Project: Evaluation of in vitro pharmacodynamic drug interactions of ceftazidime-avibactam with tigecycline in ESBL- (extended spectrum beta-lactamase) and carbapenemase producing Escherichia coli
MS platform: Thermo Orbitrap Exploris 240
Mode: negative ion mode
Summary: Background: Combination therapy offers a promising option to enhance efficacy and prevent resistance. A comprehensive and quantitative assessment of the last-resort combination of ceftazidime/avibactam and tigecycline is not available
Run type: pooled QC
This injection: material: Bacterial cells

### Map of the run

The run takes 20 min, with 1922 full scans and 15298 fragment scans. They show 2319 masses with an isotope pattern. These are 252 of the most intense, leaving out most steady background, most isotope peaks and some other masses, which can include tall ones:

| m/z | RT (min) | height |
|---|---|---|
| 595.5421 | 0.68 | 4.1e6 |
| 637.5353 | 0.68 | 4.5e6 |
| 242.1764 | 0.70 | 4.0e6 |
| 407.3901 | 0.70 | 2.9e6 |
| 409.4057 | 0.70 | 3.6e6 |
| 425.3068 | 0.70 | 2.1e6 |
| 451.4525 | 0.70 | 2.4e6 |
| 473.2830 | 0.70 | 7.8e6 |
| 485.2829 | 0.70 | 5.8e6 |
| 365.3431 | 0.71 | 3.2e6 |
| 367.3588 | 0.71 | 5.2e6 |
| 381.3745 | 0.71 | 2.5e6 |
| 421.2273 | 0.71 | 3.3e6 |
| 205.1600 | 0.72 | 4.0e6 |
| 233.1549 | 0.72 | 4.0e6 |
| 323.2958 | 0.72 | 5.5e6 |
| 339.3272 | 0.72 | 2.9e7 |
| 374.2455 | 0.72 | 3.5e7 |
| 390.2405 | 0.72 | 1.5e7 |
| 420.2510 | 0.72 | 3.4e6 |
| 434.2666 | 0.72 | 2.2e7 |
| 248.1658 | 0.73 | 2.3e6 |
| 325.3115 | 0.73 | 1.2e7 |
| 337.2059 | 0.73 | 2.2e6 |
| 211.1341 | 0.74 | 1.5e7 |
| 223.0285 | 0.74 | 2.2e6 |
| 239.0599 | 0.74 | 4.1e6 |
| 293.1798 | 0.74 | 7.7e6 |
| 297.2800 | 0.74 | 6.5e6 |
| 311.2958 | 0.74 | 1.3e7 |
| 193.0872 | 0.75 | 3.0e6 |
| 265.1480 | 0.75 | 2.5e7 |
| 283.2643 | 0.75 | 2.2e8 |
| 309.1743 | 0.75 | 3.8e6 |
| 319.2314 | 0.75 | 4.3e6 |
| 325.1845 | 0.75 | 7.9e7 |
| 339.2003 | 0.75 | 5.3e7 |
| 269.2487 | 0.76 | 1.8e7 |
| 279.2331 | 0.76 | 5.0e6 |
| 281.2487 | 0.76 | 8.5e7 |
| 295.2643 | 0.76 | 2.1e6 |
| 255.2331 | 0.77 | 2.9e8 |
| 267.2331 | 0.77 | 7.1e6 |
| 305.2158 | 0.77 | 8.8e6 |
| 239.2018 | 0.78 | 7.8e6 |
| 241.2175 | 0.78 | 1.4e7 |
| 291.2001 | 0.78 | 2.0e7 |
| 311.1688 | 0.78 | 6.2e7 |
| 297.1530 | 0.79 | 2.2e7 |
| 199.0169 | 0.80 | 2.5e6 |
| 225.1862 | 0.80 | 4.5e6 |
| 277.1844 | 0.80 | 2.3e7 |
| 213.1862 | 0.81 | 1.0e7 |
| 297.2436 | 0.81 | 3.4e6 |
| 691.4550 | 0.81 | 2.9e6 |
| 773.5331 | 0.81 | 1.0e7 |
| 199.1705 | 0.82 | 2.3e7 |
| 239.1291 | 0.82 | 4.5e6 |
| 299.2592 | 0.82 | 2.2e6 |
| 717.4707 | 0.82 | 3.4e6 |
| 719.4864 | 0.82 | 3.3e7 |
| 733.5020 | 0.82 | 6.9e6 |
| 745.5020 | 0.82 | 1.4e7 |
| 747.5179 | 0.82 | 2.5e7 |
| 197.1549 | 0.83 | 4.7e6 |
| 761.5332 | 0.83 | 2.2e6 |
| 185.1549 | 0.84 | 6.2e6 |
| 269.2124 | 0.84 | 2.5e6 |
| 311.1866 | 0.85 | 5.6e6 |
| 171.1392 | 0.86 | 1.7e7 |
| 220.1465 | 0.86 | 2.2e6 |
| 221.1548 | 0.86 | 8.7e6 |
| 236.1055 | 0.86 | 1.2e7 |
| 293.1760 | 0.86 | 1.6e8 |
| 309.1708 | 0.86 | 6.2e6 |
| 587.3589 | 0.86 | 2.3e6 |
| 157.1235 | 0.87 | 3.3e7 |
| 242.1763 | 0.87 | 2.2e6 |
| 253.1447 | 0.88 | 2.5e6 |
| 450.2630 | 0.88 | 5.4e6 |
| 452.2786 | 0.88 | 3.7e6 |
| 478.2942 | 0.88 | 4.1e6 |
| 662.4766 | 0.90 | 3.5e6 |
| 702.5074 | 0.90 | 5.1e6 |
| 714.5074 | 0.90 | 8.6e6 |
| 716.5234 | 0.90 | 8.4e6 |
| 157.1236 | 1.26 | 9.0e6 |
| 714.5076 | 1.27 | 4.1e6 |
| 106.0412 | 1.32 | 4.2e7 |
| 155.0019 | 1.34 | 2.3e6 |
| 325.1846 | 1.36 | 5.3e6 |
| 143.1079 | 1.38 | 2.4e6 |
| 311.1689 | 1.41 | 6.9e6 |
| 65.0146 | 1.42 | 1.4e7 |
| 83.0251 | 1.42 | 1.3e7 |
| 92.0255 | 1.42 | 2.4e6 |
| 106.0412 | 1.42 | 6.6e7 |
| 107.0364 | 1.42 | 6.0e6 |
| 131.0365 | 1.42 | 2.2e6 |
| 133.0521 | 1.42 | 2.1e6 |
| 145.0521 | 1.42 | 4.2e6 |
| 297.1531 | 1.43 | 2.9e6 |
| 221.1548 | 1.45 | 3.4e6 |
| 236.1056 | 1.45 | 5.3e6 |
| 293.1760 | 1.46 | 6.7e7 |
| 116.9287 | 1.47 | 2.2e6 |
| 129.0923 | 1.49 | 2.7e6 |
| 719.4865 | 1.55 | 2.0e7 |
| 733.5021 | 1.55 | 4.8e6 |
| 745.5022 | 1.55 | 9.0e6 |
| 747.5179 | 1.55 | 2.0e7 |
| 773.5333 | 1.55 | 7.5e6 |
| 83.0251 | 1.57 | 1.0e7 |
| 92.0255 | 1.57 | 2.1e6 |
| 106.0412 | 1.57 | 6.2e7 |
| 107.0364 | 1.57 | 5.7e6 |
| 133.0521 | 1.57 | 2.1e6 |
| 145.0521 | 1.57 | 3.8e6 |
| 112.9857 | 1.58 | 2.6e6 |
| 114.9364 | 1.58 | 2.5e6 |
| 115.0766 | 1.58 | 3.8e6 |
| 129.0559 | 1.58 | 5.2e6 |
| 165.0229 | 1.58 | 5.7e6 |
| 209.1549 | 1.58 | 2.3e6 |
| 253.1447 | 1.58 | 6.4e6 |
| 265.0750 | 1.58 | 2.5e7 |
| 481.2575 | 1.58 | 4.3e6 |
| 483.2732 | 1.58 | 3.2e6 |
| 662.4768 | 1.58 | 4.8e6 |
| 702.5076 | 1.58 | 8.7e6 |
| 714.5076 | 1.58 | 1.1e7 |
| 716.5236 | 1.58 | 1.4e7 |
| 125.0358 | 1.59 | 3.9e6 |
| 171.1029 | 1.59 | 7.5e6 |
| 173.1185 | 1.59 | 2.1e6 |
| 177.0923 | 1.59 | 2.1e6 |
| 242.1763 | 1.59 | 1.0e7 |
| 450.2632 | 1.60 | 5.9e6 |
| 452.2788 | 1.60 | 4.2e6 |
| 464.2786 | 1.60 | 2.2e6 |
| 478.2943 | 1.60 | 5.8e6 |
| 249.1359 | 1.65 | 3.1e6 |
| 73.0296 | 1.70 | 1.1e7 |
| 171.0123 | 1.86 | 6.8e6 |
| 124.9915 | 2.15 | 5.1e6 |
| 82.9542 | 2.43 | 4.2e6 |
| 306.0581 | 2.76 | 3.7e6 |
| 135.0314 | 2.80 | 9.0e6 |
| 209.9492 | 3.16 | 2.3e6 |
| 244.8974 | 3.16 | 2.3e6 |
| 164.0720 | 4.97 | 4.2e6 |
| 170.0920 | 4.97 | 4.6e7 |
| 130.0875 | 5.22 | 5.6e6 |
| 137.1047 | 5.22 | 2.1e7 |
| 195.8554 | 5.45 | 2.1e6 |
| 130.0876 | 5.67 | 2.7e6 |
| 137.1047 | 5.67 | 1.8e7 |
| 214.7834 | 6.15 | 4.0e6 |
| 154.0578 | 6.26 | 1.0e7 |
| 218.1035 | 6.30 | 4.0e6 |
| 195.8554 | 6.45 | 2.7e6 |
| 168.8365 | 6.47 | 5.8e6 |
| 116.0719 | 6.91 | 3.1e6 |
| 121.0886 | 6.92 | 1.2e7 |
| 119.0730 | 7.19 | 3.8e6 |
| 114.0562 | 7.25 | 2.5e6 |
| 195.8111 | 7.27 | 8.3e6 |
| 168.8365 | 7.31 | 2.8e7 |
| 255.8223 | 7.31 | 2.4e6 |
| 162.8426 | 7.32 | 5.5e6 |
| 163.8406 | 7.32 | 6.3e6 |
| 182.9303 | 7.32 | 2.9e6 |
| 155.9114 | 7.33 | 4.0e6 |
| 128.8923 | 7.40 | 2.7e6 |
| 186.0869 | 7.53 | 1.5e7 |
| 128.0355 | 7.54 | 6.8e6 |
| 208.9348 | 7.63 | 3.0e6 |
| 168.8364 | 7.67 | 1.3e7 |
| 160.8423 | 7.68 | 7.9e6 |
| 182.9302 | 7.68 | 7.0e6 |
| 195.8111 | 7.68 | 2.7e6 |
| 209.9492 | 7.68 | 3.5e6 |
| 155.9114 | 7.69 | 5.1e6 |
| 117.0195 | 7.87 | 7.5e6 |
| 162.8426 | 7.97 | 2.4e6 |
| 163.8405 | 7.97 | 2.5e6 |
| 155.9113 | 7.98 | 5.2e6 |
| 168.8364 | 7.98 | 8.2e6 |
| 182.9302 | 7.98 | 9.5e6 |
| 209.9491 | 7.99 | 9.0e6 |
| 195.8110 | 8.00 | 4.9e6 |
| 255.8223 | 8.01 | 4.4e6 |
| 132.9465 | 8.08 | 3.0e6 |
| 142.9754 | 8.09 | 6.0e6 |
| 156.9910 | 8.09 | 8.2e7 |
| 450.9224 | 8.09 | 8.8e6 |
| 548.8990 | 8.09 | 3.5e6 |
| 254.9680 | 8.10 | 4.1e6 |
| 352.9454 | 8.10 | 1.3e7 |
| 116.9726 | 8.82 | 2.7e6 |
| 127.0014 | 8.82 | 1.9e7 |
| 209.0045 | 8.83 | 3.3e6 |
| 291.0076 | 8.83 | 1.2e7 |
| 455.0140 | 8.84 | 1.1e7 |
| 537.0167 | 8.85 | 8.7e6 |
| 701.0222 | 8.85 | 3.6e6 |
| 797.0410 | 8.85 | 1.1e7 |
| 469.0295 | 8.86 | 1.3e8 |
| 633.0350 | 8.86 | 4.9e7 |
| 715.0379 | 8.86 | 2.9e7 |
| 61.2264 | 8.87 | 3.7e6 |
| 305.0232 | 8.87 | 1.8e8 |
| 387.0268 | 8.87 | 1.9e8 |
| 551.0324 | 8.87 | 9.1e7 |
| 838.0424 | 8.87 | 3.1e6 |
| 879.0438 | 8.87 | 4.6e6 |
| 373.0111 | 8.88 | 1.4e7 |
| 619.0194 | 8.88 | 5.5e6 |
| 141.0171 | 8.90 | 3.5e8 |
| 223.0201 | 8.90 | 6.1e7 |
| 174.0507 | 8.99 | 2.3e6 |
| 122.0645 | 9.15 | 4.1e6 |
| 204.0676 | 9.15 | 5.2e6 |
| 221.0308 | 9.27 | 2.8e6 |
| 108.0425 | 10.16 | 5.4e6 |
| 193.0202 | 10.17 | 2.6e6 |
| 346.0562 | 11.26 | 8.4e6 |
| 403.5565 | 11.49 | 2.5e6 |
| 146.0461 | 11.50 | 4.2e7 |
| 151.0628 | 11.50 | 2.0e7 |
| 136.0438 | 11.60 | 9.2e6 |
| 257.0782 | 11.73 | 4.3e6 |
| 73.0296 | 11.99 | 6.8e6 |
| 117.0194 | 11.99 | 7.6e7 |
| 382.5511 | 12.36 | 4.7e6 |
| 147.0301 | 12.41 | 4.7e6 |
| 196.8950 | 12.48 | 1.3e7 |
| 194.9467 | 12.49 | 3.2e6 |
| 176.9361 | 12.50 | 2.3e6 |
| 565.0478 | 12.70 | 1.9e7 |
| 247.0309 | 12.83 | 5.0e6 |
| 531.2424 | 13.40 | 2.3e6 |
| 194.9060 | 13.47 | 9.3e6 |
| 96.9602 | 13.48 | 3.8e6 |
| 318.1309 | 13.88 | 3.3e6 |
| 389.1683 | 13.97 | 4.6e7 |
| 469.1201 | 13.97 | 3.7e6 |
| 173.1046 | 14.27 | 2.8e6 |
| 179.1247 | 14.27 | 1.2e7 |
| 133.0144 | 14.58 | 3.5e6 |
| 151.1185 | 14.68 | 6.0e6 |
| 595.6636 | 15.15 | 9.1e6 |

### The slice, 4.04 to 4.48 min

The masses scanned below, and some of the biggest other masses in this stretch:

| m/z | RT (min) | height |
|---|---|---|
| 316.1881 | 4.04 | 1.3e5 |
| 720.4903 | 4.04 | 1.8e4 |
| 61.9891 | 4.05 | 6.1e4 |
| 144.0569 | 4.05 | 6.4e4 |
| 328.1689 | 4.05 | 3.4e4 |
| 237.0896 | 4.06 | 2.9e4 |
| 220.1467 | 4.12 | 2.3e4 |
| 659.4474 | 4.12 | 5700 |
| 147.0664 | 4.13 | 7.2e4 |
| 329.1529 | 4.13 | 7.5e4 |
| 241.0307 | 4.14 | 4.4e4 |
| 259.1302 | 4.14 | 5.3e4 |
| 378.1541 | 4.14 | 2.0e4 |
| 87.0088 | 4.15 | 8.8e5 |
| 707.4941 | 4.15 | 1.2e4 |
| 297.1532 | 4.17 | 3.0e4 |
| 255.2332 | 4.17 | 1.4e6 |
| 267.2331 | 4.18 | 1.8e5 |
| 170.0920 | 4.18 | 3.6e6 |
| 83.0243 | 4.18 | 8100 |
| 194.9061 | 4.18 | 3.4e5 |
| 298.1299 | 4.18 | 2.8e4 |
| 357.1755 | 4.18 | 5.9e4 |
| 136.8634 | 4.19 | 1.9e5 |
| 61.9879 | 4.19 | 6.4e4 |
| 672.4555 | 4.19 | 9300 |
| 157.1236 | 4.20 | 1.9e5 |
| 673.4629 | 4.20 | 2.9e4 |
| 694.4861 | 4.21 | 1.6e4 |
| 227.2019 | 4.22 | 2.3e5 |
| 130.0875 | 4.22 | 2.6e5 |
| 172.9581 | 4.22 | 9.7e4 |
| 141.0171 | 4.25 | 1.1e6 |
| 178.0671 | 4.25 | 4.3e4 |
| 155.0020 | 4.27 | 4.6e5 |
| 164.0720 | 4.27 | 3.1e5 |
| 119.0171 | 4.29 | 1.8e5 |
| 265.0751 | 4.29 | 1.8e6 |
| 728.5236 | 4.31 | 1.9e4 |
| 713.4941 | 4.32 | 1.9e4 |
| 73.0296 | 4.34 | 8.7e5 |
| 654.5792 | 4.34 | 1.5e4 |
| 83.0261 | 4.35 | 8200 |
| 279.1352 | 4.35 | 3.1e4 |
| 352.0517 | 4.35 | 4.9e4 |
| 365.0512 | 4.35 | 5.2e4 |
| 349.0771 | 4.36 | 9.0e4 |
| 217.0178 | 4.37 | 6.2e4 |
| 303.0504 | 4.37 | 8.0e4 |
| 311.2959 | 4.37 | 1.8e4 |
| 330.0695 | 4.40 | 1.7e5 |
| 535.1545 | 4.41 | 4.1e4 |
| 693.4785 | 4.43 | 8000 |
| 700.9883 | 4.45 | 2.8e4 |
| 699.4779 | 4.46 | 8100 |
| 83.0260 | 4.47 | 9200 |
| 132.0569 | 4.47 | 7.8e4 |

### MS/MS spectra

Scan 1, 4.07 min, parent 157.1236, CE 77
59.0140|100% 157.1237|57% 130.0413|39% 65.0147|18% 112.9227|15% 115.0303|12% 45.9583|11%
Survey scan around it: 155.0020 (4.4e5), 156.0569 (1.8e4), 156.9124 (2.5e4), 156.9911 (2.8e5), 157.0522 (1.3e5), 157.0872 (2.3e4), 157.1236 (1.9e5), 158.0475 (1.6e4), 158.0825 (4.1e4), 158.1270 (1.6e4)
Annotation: C9H17O2-; most likely C9H18O2 as [M-H]-. No structure assigned. Confidence 0.97.
Chance of each structure for C9H18O2 [M-H]-: 3,5,5-trimethyl-hexanoic acid, CC(CC(=O)O)CC(C)(C)C: 0.33 | Heptyl acetate, CCCCCCCOC(C)=O: 0.03 | not listed: 0.64
Peak formulas, by exact mass: 157.1237: C9H17O2- (precursor) | 59.0140: C2H3O2- (C7H14 lost)

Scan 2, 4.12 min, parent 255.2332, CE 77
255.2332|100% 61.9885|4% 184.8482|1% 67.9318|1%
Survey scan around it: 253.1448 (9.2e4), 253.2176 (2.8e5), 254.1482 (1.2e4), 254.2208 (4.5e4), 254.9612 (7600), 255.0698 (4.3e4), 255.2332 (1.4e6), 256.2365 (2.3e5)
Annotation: Ion formula C16H31O2-; adduct and structure open.

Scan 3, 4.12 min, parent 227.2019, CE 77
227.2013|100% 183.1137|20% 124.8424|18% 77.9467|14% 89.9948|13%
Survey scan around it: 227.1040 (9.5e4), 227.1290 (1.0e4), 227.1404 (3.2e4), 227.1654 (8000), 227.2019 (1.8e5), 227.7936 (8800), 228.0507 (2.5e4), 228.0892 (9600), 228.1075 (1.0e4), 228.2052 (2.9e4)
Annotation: Ion formula C14H27O2-; adduct and structure open.

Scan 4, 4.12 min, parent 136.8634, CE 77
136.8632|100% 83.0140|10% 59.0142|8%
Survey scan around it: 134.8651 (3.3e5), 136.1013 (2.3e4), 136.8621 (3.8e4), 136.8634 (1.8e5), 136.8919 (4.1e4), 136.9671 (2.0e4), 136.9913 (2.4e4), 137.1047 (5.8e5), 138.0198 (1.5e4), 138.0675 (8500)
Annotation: Reads as inorganic or metal-containing ion. This scan alone may not settle the call. Confidence 0.78. The spectrum may be mixed.

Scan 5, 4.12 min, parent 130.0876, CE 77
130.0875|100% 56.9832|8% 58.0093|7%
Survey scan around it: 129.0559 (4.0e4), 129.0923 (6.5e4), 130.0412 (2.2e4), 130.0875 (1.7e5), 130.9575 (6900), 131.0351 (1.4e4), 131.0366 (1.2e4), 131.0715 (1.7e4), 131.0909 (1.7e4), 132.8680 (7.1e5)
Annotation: Ion formula C6H12NO2-; adduct and structure open. This scan alone may not settle the call.

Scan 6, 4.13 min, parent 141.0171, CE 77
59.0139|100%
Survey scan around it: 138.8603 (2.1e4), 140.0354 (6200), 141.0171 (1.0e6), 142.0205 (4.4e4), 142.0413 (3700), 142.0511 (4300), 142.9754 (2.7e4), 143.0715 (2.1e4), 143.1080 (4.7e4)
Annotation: Ion formula C4H6NaO4-; adduct and structure open. This ion alone may not settle the call. Confidence 0.91.
Peak formulas, by exact mass: 59.0139: C2H3O2- (C2H3NaO2 lost)

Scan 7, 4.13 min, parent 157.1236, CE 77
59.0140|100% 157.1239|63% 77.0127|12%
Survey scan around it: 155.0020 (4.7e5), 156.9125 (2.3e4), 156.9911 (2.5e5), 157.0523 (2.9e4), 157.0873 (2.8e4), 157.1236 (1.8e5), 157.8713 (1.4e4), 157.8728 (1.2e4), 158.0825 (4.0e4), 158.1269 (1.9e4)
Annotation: C9H17O2-; most likely C9H18O2 as [M-H]-. No structure assigned. This scan alone may not settle the call. Confidence 0.79. The spectrum may be mixed.
Chance of each structure for C9H18O2 [M-H]-: Heptyl acetate, CCCCCCCOC(C)=O: 0.26 | not listed: 0.74
Peak formulas, by exact mass: 157.1239: C9H17O2- (precursor) | 59.0140: C2H3O2- (C7H14 lost)

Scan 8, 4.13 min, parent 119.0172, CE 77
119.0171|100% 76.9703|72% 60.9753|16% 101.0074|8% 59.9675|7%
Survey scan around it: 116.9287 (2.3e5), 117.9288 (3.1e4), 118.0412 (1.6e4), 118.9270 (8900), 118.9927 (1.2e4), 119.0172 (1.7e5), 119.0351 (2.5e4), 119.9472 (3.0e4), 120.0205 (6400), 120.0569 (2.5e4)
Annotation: Tentative composition C4H7O2S-. Confidence 0.51. Likely class: Sulfonyls.
Peak formulas, by exact mass: 119.0171: C4H7O2S- (precursor) | 101.0074: C4H5OS- (H2O lost) | 76.9703: CHO2S- (C3H6 lost) | 60.9753: CHOS- (C3H6O lost)

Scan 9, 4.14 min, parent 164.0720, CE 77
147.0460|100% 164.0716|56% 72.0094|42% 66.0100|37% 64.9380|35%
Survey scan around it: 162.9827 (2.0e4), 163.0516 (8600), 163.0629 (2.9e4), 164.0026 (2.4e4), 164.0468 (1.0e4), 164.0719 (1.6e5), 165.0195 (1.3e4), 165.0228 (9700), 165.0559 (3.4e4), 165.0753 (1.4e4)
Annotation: C9H10NO2-; most likely C9H11NO2 as [M-H]-. No structure assigned. Confidence 0.98.
Chance of each structure for C9H11NO2 [M-H]-: Phenylalanine, NC(Cc1ccccc1)C(=O)O: 0.48 | not listed: 0.52
Peak formulas, by exact mass: 164.0716: C9H10NO2- (precursor) | 147.0460: C9H7O2- (NH3 lost) | 72.0094: C2H2NO2- (C7H8 lost)

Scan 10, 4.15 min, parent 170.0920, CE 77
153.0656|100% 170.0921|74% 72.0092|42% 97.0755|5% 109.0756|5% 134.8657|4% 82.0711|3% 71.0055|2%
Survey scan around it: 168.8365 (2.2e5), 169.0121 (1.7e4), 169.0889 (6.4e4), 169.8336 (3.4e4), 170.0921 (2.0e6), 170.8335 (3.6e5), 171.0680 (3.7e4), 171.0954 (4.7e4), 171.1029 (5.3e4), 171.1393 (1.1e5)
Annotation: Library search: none. Formula: undetermined. Precursor loses NH3 to 153.0656.

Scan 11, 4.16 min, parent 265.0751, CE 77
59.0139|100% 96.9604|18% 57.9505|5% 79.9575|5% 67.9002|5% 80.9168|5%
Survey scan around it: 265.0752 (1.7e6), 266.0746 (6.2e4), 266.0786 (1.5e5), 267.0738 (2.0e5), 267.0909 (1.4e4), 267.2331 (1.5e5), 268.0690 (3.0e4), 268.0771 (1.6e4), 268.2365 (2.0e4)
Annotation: C10H17O6S-; most likely C10H18O6S as [M-H]-. No structure assigned. This scan alone may not settle the call. Confidence 0.71.
Peak formulas, by exact mass: 96.9604: HO4S- | 59.0139: C2H3O2-

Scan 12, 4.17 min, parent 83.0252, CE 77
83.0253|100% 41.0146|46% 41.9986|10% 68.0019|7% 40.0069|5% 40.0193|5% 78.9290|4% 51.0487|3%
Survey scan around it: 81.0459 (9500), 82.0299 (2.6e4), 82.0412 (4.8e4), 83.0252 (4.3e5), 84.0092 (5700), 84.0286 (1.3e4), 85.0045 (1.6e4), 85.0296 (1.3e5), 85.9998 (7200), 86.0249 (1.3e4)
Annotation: Ion formula C3H3N2O-; adduct and structure open. Confidence 1.00.
Peak formulas, by exact mass: 83.0253: C3H3N2O- (precursor) | 68.0019: C2N2O-• | 41.9986: CNO- (C2H3N lost) | 40.0193: C2H2N- (HNCO lost)

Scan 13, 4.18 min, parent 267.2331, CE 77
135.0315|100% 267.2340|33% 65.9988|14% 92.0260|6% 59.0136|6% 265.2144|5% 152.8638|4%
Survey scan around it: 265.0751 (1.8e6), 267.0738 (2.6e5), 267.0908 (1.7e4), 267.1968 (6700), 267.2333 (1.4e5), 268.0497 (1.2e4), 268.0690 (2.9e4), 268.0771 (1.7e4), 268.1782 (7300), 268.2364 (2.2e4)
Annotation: Tentative composition C17H31O2-. This scan alone may not settle the call. Some main peaks are unassigned, so the spectrum may be mixed. The spectrum may be mixed.

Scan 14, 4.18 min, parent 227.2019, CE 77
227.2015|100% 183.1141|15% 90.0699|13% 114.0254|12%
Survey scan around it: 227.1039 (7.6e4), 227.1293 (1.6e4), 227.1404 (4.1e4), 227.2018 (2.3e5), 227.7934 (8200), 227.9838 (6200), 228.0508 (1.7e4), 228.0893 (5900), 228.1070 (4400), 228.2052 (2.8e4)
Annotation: Ion formula C14H27O2-; adduct and structure open.

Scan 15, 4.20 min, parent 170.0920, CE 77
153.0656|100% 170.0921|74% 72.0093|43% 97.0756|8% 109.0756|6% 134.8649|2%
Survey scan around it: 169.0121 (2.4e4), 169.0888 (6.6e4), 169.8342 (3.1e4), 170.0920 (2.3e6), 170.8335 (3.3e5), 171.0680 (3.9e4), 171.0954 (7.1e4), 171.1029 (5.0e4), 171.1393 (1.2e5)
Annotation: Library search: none. Formula: undetermined. Precursor loses NH3 to 153.0656.

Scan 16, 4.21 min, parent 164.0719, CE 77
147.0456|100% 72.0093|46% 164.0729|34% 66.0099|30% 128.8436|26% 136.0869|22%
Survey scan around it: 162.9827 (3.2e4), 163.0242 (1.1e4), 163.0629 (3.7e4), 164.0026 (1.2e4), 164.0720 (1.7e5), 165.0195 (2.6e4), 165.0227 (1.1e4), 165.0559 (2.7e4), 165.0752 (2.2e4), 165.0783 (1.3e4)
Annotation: Tentatively Phenylalanine, NC(Cc1ccccc1)C(=O)O or a related isomer (C9H11NO2, [M-H]-). Confidence 0.52.
Chance of each structure for C9H11NO2 [M-H]-: Phenylalanine, NC(Cc1ccccc1)C(=O)O: 0.48 | not listed: 0.52
Peak formulas, by exact mass: 164.0729: C9H10NO2- (precursor) | 147.0456: C9H7O2- (NH3 lost) | 72.0093: C2H2NO2- (C7H8 lost)

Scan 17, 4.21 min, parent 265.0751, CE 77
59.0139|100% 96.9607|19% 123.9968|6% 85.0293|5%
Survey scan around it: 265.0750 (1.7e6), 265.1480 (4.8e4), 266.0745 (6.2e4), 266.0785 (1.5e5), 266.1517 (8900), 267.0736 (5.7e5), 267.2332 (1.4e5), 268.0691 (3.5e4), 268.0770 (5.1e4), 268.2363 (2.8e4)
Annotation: C10H17O6S-; most likely C10H18O6S as [M-H]-. No structure assigned. This scan alone may not settle the call. Confidence 0.77.
Peak formulas, by exact mass: 96.9607: HO4S- | 85.0293: C4H5O2- | 59.0139: C2H3O2-

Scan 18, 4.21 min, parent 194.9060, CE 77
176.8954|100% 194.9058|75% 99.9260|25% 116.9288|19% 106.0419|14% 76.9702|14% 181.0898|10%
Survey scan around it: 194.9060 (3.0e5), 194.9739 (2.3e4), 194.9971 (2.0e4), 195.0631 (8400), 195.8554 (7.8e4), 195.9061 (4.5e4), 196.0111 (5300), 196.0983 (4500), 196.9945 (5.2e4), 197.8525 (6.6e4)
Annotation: Reads as inorganic or metal-containing ion. Confidence 0.80.

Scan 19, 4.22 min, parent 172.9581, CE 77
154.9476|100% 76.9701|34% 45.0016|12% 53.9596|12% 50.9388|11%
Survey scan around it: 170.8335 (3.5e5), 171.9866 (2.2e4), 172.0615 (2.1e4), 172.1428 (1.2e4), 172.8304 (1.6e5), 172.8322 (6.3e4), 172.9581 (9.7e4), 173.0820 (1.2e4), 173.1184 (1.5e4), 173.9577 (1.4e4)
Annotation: Ion formula C2H5O5S2-; adduct and structure open. This scan alone may not settle the call. Confidence 0.92. The spectrum may be mixed.
Peak formulas, by exact mass: 154.9476: C2H3O4S2- (H2O lost) | 76.9701: CHO2S- (CH4O3S lost)

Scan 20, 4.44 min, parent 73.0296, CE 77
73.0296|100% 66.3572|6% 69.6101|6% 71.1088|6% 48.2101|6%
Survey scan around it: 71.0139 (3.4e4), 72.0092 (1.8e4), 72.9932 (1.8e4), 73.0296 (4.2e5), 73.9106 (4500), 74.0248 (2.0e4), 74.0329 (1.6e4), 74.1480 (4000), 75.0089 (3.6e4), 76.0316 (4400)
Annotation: Ion formula C3H5O2-; adduct and structure open. This scan alone may not settle the call.

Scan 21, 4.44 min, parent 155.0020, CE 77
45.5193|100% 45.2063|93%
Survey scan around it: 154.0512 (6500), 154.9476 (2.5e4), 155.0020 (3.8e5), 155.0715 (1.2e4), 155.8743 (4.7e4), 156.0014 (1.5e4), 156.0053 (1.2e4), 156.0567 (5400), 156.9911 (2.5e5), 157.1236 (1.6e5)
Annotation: Tentative composition C3H7O5S-. This scan alone may not settle the call. Some main peaks are unassigned, so the spectrum may be mixed.

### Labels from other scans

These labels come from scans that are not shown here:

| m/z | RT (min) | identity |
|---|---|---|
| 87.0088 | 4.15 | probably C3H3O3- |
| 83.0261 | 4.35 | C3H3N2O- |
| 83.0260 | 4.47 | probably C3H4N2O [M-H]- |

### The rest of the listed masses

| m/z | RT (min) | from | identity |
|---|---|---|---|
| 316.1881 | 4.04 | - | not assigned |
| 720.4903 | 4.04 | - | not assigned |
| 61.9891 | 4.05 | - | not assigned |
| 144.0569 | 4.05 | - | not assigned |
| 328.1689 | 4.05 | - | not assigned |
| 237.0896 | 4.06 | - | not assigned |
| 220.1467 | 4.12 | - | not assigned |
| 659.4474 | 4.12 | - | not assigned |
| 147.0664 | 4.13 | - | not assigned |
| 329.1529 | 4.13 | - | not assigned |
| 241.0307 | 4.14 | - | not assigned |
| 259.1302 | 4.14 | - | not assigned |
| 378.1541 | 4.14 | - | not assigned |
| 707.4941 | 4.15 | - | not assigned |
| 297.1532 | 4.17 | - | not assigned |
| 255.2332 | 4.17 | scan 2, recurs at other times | probably C16H31O2- (perhaps background, or a peak's tail) |
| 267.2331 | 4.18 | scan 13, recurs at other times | tentatively C17H31O2- (the spectrum may be mixed) (perhaps background, or a peak's tail) |
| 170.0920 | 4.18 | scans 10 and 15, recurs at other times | not assigned (perhaps background, or a peak's tail) |
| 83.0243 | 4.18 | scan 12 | C3H3N2O- |
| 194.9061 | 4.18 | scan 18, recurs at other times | probably an inorganic or metal-containing ion (perhaps background, or a peak's tail) |
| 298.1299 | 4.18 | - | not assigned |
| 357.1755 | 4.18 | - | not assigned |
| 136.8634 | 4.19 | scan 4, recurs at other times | probably an inorganic or metal-containing ion (perhaps background, or a peak's tail) |
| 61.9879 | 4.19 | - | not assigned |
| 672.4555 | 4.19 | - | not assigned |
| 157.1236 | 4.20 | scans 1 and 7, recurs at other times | probably C9H18O2 [M-H]- (perhaps background, or a peak's tail) |
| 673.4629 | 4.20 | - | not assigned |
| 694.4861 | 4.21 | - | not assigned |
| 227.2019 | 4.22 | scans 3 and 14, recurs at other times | probably C14H27O2- (perhaps background, or a peak's tail) |
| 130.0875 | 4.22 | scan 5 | probably C6H12NO2- |
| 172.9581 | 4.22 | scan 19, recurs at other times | probably C2H5O5S2- (the spectrum may be mixed) (perhaps background, or a peak's tail) |
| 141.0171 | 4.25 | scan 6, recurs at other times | probably C4H6NaO4- (perhaps background, or a peak's tail) |
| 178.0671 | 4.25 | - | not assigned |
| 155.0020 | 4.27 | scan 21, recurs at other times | tentatively C3H7O5S- (the spectrum may be mixed) (perhaps background, or a peak's tail) |
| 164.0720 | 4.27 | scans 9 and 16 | tentatively Phenylalanine or an isomer, C9H11NO2 [M-H]- |
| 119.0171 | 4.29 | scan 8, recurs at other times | tentatively C4H7O2S- (perhaps background, or a peak's tail) |
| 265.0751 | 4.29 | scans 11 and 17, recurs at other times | probably C10H18O6S [M-H]- (perhaps background, or a peak's tail) |
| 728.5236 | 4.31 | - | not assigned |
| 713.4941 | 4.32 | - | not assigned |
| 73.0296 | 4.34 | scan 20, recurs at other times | probably C3H5O2- (perhaps background, or a peak's tail) |
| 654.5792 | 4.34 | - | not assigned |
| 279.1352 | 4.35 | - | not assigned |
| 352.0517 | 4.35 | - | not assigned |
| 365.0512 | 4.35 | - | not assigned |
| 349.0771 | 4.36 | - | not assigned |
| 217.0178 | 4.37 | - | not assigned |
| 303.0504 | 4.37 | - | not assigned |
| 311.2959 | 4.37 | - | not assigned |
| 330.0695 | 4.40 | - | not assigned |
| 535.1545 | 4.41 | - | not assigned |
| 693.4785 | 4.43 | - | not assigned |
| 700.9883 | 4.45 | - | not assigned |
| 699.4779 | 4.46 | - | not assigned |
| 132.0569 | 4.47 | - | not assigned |